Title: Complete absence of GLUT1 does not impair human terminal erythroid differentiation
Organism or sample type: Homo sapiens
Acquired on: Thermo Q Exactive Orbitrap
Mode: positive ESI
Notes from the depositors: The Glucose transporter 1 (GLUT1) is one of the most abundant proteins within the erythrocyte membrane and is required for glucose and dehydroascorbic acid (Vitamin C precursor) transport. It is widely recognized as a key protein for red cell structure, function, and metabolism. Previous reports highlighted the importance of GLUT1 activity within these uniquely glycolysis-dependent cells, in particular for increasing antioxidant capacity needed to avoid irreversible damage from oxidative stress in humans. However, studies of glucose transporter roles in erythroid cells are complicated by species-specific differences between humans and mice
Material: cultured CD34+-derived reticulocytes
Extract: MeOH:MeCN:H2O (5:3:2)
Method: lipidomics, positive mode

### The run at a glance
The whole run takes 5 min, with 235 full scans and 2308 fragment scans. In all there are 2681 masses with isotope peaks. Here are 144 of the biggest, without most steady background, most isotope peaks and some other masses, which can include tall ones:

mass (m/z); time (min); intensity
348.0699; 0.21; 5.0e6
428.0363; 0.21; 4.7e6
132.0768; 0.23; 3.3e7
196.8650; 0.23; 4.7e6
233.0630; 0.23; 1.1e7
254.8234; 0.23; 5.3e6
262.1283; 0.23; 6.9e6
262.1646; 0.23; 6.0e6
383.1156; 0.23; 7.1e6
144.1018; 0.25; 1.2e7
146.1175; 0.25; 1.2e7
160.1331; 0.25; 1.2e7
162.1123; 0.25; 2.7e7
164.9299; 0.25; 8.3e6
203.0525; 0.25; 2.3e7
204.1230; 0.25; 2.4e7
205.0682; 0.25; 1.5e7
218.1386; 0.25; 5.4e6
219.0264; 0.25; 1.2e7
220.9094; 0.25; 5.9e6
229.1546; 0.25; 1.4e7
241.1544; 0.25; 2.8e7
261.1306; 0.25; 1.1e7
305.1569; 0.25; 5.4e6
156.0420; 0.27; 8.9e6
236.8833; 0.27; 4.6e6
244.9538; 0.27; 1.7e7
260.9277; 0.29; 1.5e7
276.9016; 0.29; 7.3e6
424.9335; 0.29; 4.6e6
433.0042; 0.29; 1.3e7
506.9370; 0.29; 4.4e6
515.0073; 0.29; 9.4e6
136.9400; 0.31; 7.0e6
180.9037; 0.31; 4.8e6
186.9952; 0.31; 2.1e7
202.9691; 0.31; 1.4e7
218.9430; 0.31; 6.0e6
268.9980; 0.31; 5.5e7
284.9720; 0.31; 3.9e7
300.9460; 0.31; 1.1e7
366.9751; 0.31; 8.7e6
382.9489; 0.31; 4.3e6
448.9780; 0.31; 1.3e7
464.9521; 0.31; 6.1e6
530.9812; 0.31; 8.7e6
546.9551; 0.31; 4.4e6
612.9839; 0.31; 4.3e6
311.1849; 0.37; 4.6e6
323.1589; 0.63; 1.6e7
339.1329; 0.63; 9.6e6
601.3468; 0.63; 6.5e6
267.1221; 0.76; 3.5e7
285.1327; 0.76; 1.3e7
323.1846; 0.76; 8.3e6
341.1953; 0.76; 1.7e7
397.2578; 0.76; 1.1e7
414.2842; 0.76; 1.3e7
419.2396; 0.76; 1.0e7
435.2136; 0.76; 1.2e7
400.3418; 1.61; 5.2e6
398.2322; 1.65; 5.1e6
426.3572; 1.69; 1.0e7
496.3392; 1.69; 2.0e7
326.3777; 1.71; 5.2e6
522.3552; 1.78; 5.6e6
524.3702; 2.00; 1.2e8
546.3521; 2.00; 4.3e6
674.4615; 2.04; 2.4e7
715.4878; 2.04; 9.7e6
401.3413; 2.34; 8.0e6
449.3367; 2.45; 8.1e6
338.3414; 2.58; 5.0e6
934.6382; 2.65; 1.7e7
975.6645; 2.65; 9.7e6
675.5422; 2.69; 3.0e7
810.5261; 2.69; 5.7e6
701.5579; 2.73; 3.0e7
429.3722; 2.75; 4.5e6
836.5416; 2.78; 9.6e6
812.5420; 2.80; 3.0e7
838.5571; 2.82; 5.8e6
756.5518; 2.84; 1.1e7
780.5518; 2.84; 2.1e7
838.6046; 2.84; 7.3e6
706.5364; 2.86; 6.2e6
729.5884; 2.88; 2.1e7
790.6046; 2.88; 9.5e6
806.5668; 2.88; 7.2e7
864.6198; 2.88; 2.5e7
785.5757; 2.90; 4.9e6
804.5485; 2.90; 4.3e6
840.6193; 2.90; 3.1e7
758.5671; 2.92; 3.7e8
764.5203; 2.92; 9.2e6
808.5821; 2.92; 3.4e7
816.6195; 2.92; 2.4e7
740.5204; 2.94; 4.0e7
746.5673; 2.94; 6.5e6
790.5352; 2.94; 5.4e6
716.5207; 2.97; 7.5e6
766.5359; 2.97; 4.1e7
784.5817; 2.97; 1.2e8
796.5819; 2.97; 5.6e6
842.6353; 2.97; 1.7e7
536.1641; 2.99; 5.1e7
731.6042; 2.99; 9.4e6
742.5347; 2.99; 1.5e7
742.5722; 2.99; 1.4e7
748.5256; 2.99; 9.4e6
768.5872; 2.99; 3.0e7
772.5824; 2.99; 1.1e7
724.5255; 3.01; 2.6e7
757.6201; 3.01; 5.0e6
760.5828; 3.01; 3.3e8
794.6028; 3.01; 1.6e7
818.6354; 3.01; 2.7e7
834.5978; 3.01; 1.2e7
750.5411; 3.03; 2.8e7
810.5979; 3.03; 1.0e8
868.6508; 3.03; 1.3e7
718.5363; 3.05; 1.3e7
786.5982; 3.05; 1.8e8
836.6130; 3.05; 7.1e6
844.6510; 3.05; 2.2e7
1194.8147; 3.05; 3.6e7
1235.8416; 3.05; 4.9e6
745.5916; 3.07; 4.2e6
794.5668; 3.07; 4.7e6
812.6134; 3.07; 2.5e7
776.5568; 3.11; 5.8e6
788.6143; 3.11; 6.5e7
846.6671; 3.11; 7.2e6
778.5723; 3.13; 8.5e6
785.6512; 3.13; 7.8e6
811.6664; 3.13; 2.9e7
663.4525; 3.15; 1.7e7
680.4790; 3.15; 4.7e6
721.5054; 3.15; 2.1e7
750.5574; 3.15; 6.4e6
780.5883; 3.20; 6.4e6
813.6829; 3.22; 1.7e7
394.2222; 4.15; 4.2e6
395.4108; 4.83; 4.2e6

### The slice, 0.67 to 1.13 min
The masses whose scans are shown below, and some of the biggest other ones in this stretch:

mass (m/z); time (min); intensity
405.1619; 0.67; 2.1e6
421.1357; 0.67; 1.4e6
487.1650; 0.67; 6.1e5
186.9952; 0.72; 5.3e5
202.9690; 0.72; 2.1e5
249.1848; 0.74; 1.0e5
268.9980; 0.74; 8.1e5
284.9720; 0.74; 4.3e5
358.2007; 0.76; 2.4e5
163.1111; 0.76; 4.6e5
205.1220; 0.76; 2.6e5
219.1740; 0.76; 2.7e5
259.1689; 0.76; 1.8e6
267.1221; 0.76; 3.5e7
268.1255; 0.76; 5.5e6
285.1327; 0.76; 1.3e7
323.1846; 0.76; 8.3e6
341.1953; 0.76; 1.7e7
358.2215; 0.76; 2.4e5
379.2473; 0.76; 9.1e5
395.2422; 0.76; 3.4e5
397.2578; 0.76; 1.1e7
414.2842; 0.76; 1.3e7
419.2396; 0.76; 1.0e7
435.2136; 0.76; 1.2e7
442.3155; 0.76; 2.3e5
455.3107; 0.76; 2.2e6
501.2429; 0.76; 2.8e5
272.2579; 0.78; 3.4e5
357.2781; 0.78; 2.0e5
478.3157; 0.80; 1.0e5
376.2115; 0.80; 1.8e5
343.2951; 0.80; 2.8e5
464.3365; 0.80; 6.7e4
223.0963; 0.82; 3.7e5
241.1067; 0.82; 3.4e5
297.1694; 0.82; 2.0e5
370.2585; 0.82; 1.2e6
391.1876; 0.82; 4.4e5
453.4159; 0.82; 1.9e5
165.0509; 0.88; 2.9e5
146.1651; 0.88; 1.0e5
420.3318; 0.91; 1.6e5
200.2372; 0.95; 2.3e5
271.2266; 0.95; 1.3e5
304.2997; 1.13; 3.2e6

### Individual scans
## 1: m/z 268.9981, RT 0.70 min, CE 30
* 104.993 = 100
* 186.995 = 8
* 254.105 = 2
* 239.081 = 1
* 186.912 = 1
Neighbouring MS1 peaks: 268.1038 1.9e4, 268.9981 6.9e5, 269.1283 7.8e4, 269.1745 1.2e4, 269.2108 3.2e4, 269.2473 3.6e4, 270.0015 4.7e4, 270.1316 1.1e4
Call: Reads as salt cluster ion (C6H9O6Na4+). Estimated probability 0.97.

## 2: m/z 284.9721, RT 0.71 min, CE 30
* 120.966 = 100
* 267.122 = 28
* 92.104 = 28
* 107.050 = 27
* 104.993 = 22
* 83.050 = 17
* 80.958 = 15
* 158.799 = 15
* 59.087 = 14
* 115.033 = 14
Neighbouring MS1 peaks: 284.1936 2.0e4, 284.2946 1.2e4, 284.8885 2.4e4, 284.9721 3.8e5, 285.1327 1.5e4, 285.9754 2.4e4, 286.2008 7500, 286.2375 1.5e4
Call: Reads as salt cluster ion (C6H9O6Na3K+). Estimated probability 0.94.

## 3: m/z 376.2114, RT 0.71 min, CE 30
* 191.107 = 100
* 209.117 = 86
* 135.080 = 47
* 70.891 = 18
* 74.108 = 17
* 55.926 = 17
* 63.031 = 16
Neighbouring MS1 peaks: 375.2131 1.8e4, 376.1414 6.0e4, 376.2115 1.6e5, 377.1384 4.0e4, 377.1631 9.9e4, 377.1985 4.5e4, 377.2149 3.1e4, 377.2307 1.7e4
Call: Likely Bisphenol A (2,3-dihydroxypropyl) glycidyl ether, CC(C)(c1ccc(OCC(O)CO)cc1)c1ccc(OCC2CO2)cc1 (C21H26O5, [M+NH4]+). Estimated probability 0.86. Likely class: Benzene and substituted derivatives.
Peak formulas, by exact mass:
  m/z 135.080 C9H11O+
  m/z 191.107 C12H15O2+ (piece *C(C)(C)c1ccc(OCC2CO2)cc1)
  m/z 209.117 C12H17O3+ (piece *C(C)(C)c1ccc(OCC(O)CO)cc1)
Structure candidates for C21H26O5 [M+NH4]+, most likely first:
  Bisphenol A (2,3-dihydroxypropyl) glycidyl ether, CC(C)(c1ccc(OCC(O)CO)cc1)c1ccc(OCC2CO2)cc1, p=0.86
  not listed, p=0.14

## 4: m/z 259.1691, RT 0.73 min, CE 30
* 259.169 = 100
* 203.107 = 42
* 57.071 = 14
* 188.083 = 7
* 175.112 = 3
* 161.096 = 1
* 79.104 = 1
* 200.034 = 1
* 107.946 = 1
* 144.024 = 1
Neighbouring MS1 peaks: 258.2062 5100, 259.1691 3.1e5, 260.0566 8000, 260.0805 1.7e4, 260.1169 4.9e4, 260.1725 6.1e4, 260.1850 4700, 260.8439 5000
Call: Ion formula C17H23O2+; adduct and structure open. Estimated probability 0.99.
Peak formulas, by exact mass:
  m/z 57.071 C4H9+
  m/z 175.112 C12H15O+ (C5H8O lost)
  m/z 188.083 C12H12O2+•
  m/z 203.107 C13H15O2+ (C4H8 lost)
  m/z 259.169 C17H23O2+ (precursor)

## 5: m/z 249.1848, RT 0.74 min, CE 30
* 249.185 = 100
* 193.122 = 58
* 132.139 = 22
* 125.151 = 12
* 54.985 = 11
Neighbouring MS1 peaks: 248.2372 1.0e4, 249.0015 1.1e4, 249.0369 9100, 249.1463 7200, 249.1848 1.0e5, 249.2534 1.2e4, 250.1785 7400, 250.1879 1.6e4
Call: Best ion formula, uncertain: C16H25O2+. Estimated probability 0.89.
Peak formulas, by exact mass:
  m/z 193.122 C12H17O2+ (C4H8 lost)
  m/z 249.185 C16H25O2+ (precursor)

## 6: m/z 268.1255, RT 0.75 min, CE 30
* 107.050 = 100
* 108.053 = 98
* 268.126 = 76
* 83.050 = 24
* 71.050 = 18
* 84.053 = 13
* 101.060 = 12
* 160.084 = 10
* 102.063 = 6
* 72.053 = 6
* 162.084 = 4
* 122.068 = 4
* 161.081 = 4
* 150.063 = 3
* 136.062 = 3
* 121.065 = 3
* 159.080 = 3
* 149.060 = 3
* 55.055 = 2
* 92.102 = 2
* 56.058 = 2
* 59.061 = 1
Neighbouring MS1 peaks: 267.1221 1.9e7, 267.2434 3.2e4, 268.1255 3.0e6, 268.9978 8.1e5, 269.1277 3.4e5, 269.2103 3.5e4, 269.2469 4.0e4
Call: Ion formula C14H19O5+; adduct and structure open. What was isolated is the M+1 isotope of that ion. Estimated probability 0.93.

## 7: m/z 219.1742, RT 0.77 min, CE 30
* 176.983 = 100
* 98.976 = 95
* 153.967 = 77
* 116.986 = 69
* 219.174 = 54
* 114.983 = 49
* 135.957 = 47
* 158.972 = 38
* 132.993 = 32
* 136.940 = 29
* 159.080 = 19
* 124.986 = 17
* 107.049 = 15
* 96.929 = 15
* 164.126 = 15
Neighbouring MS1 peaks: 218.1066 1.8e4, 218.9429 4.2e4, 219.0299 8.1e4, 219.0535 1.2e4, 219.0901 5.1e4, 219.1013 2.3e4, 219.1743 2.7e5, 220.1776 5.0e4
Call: Ion formula C15H23O+; adduct and structure open. May be an in-source fragment. Much of the strong signal is not assigned to this ion.

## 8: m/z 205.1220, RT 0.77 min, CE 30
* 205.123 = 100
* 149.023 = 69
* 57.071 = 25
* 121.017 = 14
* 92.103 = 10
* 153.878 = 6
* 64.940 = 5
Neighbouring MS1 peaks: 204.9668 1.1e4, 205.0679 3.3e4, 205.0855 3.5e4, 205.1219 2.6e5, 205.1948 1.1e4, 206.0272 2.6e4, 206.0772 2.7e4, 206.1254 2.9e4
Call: Best ion formula, uncertain: C13H17O2+. Another ion of the same compound would help confirm this.

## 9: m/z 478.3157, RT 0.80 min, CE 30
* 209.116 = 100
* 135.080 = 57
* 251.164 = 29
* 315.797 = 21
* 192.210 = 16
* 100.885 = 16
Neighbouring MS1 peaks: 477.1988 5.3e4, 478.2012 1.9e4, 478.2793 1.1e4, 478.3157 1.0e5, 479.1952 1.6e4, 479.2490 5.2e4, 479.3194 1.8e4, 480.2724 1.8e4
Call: Best ion formula, uncertain: C27H44NO6+. A better scan would help confirm this.

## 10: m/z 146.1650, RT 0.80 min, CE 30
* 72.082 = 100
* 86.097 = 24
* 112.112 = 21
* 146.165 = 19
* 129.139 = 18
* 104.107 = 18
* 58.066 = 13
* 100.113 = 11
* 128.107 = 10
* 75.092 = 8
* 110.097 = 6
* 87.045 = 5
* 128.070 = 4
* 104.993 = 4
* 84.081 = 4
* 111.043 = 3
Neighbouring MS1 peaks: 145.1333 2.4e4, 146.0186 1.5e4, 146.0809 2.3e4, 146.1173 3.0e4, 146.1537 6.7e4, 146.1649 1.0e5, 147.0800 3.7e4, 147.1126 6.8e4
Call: Tentatively spermidine, NCCCCNCCCN (C7H19N3, [M+H]+). Estimated probability 0.59. Likely class: Organonitrogen compounds. The spectrum may be mixed.
Peak formulas, by exact mass:
  m/z 58.066 C3H8N+ (C4H12N2 lost)
  m/z 72.082 C4H10N+ (C3H10N2 lost)
  m/z 75.092 C3H11N2+ (C4H9N lost)
  m/z 86.097 C5H12N+ (C2H8N2 lost)
  m/z 100.113 C6H14N+ (CH6N2 lost)
  m/z 129.139 C7H17N2+ (NH3 lost)
  m/z 146.165 C7H20N3+ (precursor)
Structure candidates for C7H19N3 [M+H]+, most likely first:
  spermidine, NCCCCNCCCN, p=0.59
  not listed, p=0.41

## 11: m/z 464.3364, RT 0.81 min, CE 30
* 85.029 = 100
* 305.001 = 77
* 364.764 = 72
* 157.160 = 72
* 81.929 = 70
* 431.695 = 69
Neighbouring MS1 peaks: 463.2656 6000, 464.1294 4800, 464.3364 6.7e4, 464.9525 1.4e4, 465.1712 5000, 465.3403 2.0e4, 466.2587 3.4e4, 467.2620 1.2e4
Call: Best ion formula, uncertain: C27H46NO5+. Much of the strong signal is not assigned to this ion.

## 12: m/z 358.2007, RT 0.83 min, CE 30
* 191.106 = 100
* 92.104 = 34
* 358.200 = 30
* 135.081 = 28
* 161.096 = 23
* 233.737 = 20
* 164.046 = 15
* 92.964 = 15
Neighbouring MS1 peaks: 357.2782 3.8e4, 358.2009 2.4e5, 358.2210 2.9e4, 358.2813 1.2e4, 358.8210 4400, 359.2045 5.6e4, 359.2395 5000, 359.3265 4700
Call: Ion formula C21H28NO4+; adduct and structure open. A better scan would help confirm this.

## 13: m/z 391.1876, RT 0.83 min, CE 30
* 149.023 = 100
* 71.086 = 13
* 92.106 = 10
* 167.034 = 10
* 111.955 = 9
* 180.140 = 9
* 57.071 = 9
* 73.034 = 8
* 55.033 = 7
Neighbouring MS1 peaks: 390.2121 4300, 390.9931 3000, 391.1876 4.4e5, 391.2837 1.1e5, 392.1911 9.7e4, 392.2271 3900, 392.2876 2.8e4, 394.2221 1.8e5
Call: Best ion formula, uncertain: C20H32KO5+. Another ion of the same compound would help confirm this. Estimated probability 0.82.
Peak formulas, by exact mass:
  m/z 57.071 C4H9+
  m/z 71.086 C5H11+
  m/z 149.023 C8H5O3+
  m/z 167.034 C8H7O4+

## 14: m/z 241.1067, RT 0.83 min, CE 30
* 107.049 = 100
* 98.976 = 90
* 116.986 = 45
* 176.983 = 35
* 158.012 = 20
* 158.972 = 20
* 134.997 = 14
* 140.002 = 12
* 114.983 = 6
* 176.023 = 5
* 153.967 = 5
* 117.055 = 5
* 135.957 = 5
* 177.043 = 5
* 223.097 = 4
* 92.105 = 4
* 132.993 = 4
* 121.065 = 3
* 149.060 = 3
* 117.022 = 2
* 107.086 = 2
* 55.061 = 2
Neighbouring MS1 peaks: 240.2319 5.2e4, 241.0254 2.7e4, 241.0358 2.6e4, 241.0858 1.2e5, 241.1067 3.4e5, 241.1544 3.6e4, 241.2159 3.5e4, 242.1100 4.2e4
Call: Ion C12H17O5+, likely [M+H]+ of C12H16O5; structure open. Much of the strong signal is not assigned to this ion. The spectrum may be mixed.

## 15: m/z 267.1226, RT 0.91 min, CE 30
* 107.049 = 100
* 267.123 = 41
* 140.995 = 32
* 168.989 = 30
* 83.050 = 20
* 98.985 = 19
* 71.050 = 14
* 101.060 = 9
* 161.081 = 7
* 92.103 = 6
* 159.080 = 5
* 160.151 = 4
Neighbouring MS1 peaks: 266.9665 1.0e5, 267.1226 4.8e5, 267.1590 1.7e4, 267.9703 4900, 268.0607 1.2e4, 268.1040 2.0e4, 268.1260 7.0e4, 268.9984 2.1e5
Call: Ion formula C14H19O5+; adduct and structure open. A better scan would help confirm this. Estimated probability 0.97.
Peak formulas, by exact mass:
  m/z 71.050 C4H7O+
  m/z 83.050 C5H7O+
  m/z 101.060 C5H9O2+
  m/z 107.049 C7H7O+
  m/z 159.080 C11H11O+
  m/z 161.081 C7H13O4+
  m/z 267.123 C14H19O5+ (precursor)

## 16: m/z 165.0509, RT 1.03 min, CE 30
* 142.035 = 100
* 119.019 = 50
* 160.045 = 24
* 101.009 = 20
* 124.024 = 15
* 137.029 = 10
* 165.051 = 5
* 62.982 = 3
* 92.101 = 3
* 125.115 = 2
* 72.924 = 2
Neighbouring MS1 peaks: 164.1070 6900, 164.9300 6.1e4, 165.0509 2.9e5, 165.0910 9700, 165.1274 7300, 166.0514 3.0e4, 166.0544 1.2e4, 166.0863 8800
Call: Reads as magnesium adduct ion (MgC6H9N2O2+). Estimated probability 0.94.

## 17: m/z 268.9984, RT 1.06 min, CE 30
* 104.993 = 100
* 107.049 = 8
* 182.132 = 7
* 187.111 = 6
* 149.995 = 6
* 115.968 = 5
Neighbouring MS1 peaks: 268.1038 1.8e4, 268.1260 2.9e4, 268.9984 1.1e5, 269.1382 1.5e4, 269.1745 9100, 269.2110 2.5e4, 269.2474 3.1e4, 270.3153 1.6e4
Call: Reads as salt cluster ion (C6H9O6Na4+). A better scan would help confirm this. Estimated probability 0.95.

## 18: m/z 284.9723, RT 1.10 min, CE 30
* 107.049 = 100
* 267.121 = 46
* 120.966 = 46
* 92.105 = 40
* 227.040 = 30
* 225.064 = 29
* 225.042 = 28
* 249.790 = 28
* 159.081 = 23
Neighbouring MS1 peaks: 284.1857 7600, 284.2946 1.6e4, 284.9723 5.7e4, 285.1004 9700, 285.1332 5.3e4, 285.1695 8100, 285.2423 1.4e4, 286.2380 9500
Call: Reads as salt cluster ion (C6H9O6Na3K+). A better scan would help confirm this. Estimated probability 0.92. The spectrum may be mixed.

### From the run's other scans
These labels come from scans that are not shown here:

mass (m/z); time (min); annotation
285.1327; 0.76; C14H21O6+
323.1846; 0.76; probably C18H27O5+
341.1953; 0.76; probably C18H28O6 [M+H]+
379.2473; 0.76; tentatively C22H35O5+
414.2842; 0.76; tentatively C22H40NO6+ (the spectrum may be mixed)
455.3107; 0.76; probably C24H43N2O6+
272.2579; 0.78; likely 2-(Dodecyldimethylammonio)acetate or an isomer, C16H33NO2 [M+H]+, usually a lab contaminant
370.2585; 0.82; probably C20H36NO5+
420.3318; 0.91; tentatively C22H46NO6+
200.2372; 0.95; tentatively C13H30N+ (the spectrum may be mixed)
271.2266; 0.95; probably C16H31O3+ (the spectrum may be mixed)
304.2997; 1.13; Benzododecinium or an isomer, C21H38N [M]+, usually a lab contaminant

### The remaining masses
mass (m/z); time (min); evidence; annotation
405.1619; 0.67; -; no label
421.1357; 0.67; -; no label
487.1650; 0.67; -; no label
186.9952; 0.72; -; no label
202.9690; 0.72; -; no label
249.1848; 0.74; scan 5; tentatively C16H25O2+
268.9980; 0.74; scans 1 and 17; probably a salt cluster ion
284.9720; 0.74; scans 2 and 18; probably a salt cluster ion
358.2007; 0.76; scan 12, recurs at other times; probably C21H28NO4+ (perhaps background, or a peak's tail)
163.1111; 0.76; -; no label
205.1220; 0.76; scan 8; tentatively C13H17O2+
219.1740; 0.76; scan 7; probably C15H23O+ (the spectrum may be mixed)
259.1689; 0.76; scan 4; C17H23O2+
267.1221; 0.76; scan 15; probably C14H19O5+
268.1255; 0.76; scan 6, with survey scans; probably an isotope peak of 267.1221
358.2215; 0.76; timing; probably [M+NH4]+ of the molecule that gives 341.1953 (C18H28O6)
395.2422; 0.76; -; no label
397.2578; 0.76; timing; probably [M+H]+ of the molecule that gives 414.2842 (tentatively C22H36O6)
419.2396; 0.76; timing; probably [M+Na]+ of the molecule that gives 414.2842 (tentatively C22H36O6)
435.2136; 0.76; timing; probably [M+K]+ of the molecule that gives 414.2842 (tentatively C22H36O6)
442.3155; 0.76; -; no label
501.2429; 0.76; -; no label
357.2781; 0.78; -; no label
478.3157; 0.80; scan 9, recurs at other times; tentatively C27H44NO6+ (perhaps background, or a peak's tail)
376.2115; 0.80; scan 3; likely Bisphenol A (2,3-dihydroxypropyl) glycidyl ether, C21H26O5 [M+NH4]+, usually a lab contaminant
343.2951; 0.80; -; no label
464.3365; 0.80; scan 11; tentatively C27H46NO5+ (the spectrum may be mixed)
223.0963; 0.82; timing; probably [M+H-H2O]+ of the molecule that gives 241.1067 (C12H16O5)
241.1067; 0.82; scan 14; probably C12H16O5 [M+H]+ (the spectrum may be mixed)
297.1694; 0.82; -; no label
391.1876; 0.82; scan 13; tentatively C20H32KO5+
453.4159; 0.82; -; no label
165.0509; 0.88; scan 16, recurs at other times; probably a magnesium adduct ion (perhaps background, or a peak's tail)
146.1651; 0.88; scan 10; tentatively spermidine, C7H19N3 [M+H]+ (the spectrum may be mixed)

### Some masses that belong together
- At 0.76 min, 2 masses probably come from one molecule, C18H28O6: 341.1953 [M+H]+ and 358.2215 [M+NH4]+.
- At 0.76 min, 4 masses probably come from one molecule, C22H36O6: 414.2842 [M+NH4]+, 397.2578 [M+H]+, 419.2396 [M+Na]+ and 435.2136 [M+K]+.
- At 0.82 min, 2 masses probably come from one molecule, C12H16O5: 241.1067 [M+H]+ and 223.0963 [M+H-H2O]+.